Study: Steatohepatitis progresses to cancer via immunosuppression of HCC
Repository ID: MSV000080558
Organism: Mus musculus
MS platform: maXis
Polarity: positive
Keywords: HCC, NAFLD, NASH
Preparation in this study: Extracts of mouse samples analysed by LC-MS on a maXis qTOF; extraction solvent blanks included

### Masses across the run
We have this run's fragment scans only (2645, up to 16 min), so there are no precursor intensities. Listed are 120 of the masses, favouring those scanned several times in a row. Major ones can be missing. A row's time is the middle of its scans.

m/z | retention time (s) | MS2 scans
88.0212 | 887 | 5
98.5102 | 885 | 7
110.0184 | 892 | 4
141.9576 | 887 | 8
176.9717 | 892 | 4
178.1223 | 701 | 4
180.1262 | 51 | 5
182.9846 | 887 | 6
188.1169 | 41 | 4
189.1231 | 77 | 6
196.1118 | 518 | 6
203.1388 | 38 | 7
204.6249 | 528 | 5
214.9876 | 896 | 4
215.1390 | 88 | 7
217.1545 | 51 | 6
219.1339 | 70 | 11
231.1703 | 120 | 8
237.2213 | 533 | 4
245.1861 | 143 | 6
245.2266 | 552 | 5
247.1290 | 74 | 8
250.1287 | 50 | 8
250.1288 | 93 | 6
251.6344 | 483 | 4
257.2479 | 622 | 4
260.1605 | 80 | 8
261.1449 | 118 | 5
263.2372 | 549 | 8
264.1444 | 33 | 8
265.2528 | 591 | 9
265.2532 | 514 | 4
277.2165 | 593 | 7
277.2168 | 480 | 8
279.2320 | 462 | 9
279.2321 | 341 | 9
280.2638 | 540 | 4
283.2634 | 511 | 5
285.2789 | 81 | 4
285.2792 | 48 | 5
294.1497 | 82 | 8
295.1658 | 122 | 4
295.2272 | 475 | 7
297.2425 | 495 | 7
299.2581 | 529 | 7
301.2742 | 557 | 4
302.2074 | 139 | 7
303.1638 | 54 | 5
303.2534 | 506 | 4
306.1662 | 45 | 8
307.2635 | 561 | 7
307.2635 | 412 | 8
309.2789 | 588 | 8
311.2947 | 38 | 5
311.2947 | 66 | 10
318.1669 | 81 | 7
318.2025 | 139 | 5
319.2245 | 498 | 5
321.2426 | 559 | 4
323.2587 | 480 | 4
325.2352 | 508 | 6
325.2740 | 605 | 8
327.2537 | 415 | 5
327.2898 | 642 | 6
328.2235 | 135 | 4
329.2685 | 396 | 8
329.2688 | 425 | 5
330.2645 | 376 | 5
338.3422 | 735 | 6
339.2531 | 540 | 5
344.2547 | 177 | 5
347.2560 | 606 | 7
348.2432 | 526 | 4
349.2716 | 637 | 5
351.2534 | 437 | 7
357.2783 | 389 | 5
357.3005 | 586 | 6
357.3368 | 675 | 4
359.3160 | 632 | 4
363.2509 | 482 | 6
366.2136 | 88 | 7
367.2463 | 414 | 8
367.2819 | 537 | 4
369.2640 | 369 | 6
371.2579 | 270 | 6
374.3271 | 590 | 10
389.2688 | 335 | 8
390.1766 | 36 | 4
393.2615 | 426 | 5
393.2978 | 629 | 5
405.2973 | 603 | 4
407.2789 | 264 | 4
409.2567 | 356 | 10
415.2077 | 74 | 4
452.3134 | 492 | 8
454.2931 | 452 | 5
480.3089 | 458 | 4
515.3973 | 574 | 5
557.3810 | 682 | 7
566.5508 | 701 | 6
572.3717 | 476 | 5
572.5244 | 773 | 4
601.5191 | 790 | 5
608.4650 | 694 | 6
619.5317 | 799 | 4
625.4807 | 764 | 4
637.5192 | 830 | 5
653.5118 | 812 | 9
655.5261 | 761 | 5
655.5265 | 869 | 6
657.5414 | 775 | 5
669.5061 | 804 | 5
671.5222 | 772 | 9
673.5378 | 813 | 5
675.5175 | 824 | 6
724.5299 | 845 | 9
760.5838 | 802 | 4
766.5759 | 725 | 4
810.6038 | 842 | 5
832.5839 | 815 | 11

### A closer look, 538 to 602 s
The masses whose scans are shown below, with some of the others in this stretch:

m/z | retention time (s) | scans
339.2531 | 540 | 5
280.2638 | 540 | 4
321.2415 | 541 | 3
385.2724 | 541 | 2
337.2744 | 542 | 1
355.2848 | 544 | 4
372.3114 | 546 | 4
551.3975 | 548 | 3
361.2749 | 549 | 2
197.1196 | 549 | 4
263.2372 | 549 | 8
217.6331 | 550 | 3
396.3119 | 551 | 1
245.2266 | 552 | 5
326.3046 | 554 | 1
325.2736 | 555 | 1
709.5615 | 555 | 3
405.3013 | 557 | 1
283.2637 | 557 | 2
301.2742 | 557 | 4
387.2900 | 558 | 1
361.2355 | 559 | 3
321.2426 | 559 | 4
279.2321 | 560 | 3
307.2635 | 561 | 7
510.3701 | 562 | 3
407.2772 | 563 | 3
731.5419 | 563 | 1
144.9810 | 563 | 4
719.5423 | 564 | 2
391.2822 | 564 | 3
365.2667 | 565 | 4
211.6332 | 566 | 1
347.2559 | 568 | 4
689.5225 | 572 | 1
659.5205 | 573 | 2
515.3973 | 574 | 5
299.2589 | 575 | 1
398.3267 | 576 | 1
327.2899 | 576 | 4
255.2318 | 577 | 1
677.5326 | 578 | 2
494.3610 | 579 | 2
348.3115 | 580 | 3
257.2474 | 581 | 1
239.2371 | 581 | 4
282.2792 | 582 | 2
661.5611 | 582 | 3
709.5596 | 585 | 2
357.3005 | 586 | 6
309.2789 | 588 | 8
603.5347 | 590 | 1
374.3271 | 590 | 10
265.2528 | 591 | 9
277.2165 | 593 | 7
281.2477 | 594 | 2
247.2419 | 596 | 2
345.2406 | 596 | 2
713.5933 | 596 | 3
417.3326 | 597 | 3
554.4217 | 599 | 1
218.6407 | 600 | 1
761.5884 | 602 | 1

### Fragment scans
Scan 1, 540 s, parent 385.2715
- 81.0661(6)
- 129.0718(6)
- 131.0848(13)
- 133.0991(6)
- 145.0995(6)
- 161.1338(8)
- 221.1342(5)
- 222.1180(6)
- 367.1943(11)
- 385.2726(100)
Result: Tentative composition C25H37O3+. A better scan would help confirm this.

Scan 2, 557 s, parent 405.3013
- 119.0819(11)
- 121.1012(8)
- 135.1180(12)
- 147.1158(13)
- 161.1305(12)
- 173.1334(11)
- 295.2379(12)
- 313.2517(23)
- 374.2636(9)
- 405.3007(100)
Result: Tentatively the lipid MG 22:5 (C25H40O4, [M+H]+).

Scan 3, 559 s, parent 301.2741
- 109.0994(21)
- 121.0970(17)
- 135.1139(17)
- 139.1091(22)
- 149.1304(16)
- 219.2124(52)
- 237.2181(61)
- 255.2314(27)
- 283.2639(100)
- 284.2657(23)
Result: The ion is C18H37O3+. A better scan would help confirm this. Some main peaks are unassigned, so the spectrum may be mixed.

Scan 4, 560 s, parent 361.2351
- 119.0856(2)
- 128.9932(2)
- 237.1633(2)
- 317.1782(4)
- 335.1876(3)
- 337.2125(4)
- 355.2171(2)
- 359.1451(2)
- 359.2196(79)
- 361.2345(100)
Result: C20H34NaO4+; most likely C20H34O4 as [M+Na]+. No structure assigned.

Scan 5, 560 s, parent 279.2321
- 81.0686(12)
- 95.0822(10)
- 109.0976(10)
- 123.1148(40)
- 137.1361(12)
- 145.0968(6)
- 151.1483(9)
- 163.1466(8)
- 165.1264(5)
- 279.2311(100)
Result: The ion is C18H31O2+.

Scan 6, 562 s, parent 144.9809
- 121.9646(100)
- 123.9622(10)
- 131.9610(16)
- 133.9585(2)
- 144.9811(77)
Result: Reads as inorganic or metal-containing ion.

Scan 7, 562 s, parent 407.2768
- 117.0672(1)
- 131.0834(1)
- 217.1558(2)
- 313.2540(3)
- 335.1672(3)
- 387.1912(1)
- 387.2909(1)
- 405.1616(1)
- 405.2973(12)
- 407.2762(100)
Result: Not annotated.

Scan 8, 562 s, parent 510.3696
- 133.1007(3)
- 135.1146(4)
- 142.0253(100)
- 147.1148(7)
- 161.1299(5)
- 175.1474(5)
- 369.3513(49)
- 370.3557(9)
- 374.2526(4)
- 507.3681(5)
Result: Likely CC(C)CCCC(C)C1CCC2C3CC=C4CC(OP(=O)(O)OCCN)CCC4(C)C3CCC12C or a close isomer (C29H52NO4P, [M+H]+).
Chance of each structure for C29H52NO4P [M+H]+:
CC(C)CCCC(C)C1CCC2C3CC=C4CC(OP(=O)(O)OCCN)CCC4(C)C3CCC12C: 35%
none of these: 65%

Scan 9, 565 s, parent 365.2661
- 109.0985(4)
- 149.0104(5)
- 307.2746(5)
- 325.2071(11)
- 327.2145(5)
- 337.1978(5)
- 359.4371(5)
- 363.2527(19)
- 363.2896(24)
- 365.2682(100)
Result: No confident match or formula.

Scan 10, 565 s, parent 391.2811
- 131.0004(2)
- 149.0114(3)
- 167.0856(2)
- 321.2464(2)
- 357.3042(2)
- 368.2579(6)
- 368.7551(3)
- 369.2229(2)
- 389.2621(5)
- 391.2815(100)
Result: Small ions: 167.0856 C13H11+.

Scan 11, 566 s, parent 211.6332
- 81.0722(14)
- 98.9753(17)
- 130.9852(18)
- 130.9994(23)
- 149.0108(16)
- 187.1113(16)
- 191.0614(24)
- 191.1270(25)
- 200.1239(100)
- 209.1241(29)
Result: No confident match or formula.

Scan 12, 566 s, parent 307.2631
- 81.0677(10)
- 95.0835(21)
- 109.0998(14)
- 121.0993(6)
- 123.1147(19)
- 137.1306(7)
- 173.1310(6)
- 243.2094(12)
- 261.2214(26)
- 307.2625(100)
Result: The ion is C20H35O2+. A better scan would help confirm this.

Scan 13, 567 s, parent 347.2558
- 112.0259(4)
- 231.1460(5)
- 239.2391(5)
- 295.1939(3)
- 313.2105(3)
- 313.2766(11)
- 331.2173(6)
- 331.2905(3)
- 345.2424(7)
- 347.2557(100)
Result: Tentative composition C22H35O3+. A better scan would help confirm this.

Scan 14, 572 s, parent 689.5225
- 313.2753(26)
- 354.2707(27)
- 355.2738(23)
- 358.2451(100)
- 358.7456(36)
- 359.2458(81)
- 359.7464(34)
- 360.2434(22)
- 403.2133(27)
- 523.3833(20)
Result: Tentative composition C37H74N2O7P+. This ion alone may not settle the call.

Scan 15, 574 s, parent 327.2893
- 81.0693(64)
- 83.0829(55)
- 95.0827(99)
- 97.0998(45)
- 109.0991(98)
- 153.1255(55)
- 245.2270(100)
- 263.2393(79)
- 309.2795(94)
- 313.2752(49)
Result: The ion is C20H39O3+. Some main peaks are unassigned, so the spectrum may be mixed.

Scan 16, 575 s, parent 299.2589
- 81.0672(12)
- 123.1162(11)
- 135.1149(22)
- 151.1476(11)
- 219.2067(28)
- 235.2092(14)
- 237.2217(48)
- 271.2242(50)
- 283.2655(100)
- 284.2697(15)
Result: Tentative composition C18H35O3+.

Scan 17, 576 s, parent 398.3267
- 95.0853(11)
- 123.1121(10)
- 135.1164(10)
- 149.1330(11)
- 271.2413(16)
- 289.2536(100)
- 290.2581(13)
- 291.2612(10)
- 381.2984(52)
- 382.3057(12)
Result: C23H44NO4+; most likely C23H40O4 as [M+NH4]+. No structure assigned.

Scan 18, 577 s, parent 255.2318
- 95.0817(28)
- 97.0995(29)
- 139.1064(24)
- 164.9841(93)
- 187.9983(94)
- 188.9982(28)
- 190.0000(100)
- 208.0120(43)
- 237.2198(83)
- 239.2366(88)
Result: Tentative composition C16H31O2+. Some main peaks are unassigned, so the spectrum may be mixed.

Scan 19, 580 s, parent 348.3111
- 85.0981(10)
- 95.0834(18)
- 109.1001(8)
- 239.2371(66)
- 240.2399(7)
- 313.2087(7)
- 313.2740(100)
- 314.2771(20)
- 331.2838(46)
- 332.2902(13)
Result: Tentatively the lipid MG 16:0 (C19H38O4, [M+NH4]+).

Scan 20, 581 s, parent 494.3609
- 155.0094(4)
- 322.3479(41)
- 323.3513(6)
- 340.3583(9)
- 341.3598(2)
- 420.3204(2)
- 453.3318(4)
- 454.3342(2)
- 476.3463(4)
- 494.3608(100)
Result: The ion is C25H53NO6P+. A better scan would help confirm this.

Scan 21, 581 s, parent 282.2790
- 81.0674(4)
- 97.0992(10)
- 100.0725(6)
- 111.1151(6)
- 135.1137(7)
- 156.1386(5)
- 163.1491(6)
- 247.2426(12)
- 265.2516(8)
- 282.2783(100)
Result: The ion is C18H36NO+.

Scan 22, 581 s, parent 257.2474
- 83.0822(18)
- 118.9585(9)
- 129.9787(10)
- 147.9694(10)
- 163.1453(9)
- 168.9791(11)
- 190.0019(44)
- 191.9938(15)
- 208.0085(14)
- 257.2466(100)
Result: Tentative composition C16H33O2+.

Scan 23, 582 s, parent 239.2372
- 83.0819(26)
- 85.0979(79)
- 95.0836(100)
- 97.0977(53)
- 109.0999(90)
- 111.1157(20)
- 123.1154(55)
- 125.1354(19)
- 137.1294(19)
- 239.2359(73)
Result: Tentative composition C16H31O+. Some main peaks are unassigned, so the spectrum may be mixed.

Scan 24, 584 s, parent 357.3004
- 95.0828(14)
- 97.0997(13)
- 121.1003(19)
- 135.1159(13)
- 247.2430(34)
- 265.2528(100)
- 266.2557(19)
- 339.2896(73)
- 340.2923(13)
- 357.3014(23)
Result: The ion is C21H41O4+. A better scan would help confirm this.

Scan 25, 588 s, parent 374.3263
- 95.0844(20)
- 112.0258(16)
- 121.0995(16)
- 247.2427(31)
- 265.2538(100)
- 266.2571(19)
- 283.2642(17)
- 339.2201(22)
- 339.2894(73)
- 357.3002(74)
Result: The ion is C21H44NO4+. A better scan would help confirm this.

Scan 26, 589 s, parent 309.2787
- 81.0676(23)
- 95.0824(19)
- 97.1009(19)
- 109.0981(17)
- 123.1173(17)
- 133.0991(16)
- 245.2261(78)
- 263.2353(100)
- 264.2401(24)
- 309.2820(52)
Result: Tentative formulas, best first: C20H37O2+ 0.45. Mass differences fit C2H6O to 263.2353. Small ions: 97.1009 C7H13+.

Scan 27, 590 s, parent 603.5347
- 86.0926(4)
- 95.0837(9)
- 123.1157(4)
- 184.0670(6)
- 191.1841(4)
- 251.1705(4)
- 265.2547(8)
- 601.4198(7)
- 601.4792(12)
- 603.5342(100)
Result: Tentative composition C39H71O4+.

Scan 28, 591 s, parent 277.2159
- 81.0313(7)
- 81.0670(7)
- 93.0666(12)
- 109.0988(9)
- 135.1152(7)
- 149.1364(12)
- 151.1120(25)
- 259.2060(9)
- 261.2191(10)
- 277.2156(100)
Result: The ion is C18H29O2+.

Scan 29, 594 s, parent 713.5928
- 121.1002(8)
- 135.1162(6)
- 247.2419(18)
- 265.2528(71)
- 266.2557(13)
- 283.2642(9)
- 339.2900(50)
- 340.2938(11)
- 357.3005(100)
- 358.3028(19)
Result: The ion is C42H81O8+. This ion alone may not settle the call.

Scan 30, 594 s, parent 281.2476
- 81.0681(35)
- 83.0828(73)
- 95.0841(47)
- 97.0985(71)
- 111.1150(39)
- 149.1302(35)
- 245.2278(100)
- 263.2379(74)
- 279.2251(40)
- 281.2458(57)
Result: The ion is C18H33O2+. A better scan would help confirm this. Some main peaks are unassigned, so the spectrum may be mixed.

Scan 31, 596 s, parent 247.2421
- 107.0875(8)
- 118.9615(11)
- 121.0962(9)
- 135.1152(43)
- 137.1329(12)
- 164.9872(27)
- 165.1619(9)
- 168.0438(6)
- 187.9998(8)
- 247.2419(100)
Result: Tentative composition C18H31+. A better scan would help confirm this.

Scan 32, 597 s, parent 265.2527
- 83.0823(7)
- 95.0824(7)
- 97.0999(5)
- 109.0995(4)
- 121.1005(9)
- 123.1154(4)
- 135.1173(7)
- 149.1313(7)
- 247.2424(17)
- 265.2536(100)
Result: Small ions: 149.1313 C11H17+, 123.1154 C9H15+, 121.1005 C9H13+, 97.0999 C7H13+.

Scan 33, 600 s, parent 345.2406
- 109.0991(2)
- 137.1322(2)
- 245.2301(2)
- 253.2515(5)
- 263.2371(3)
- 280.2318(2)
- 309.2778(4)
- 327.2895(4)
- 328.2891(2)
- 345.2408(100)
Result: Tentative composition C20H34NaO3+. This ion alone may not settle the call.

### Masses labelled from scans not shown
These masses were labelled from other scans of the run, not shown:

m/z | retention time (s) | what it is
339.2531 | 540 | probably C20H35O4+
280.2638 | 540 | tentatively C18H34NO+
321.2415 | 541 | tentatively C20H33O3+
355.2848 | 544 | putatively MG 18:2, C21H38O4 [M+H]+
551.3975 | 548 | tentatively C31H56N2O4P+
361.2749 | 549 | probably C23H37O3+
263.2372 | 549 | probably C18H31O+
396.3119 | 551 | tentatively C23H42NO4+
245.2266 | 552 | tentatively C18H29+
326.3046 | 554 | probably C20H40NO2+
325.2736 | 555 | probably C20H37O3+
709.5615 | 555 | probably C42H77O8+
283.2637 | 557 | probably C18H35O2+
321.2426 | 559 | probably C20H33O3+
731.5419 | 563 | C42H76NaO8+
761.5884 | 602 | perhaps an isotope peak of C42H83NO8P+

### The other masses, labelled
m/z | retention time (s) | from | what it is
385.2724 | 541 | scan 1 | tentatively C25H37O3+
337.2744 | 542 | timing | probably [M+H-H2O]+ of the molecule that gives 355.2848 (putatively MG 18:2)
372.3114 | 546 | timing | probably [M+NH4]+ of the molecule that gives 355.2848 (putatively MG 18:2)
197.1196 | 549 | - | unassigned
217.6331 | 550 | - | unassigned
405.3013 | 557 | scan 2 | tentatively MG 22:5, C25H40O4 [M+H]+
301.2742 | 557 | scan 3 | probably C18H37O3+ (the spectrum may be mixed)
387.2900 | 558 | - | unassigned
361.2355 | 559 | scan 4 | probably C20H34O4 [M+Na]+
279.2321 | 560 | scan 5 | probably C18H31O2+
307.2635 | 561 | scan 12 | probably C20H35O2+
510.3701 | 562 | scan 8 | likely CC(C)CCCC(C)C1CCC2C3CC=C4CC(OP(=O)(O)OCCN)CCC4(C)C3CCC12C or an isomer, C29H52NO4P [M+H]+
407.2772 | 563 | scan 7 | unassigned
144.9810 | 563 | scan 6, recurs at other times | probably an inorganic or metal-containing ion (perhaps background, or a peak's tail)
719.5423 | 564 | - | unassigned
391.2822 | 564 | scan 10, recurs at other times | unassigned (perhaps background, or a peak's tail)
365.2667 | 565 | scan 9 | unassigned
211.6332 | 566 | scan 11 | unassigned
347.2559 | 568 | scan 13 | tentatively C22H35O3+
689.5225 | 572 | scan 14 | tentatively C37H74N2O7P+
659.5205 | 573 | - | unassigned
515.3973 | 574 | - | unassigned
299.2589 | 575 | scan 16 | tentatively C18H35O3+
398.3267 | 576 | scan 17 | probably C23H40O4 [M+NH4]+
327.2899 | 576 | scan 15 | probably C20H39O3+ (the spectrum may be mixed)
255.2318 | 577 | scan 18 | tentatively C16H31O2+ (the spectrum may be mixed)
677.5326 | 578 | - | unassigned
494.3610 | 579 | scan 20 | probably C25H53NO6P+
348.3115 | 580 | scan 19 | tentatively MG 16:0, C19H38O4 [M+NH4]+
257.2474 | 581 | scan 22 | tentatively C16H33O2+
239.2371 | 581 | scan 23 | tentatively C16H31O+ (the spectrum may be mixed)
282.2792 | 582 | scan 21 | probably C18H36NO+
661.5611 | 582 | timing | probably [2M+H]+ of the molecule that gives 348.3115 (tentatively MG 16:0)
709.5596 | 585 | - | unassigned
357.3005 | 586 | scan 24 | probably C21H41O4+
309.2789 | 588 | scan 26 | unassigned
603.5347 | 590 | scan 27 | tentatively C39H71O4+
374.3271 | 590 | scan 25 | probably C21H44NO4+
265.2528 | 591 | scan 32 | unassigned
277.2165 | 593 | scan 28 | probably C18H29O2+
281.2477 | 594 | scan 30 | probably C18H33O2+ (the spectrum may be mixed)
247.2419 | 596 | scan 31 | tentatively C18H31+
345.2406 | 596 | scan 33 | tentatively C20H34NaO3+
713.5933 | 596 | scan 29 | probably C42H81O8+
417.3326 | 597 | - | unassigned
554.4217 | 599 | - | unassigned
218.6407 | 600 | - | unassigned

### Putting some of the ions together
- At 544 s, 3 masses probably come from one molecule, putatively MG 18:2 (C21H38O4): 355.2848 [M+H]+, 372.3114 [M+NH4]+ and 337.2744 [M+H-H2O]+.
- At 580 s, 2 masses probably come from one molecule, tentatively MG 16:0 (C19H38O4): 348.3115 [M+NH4]+ and 661.5611 [2M+H]+.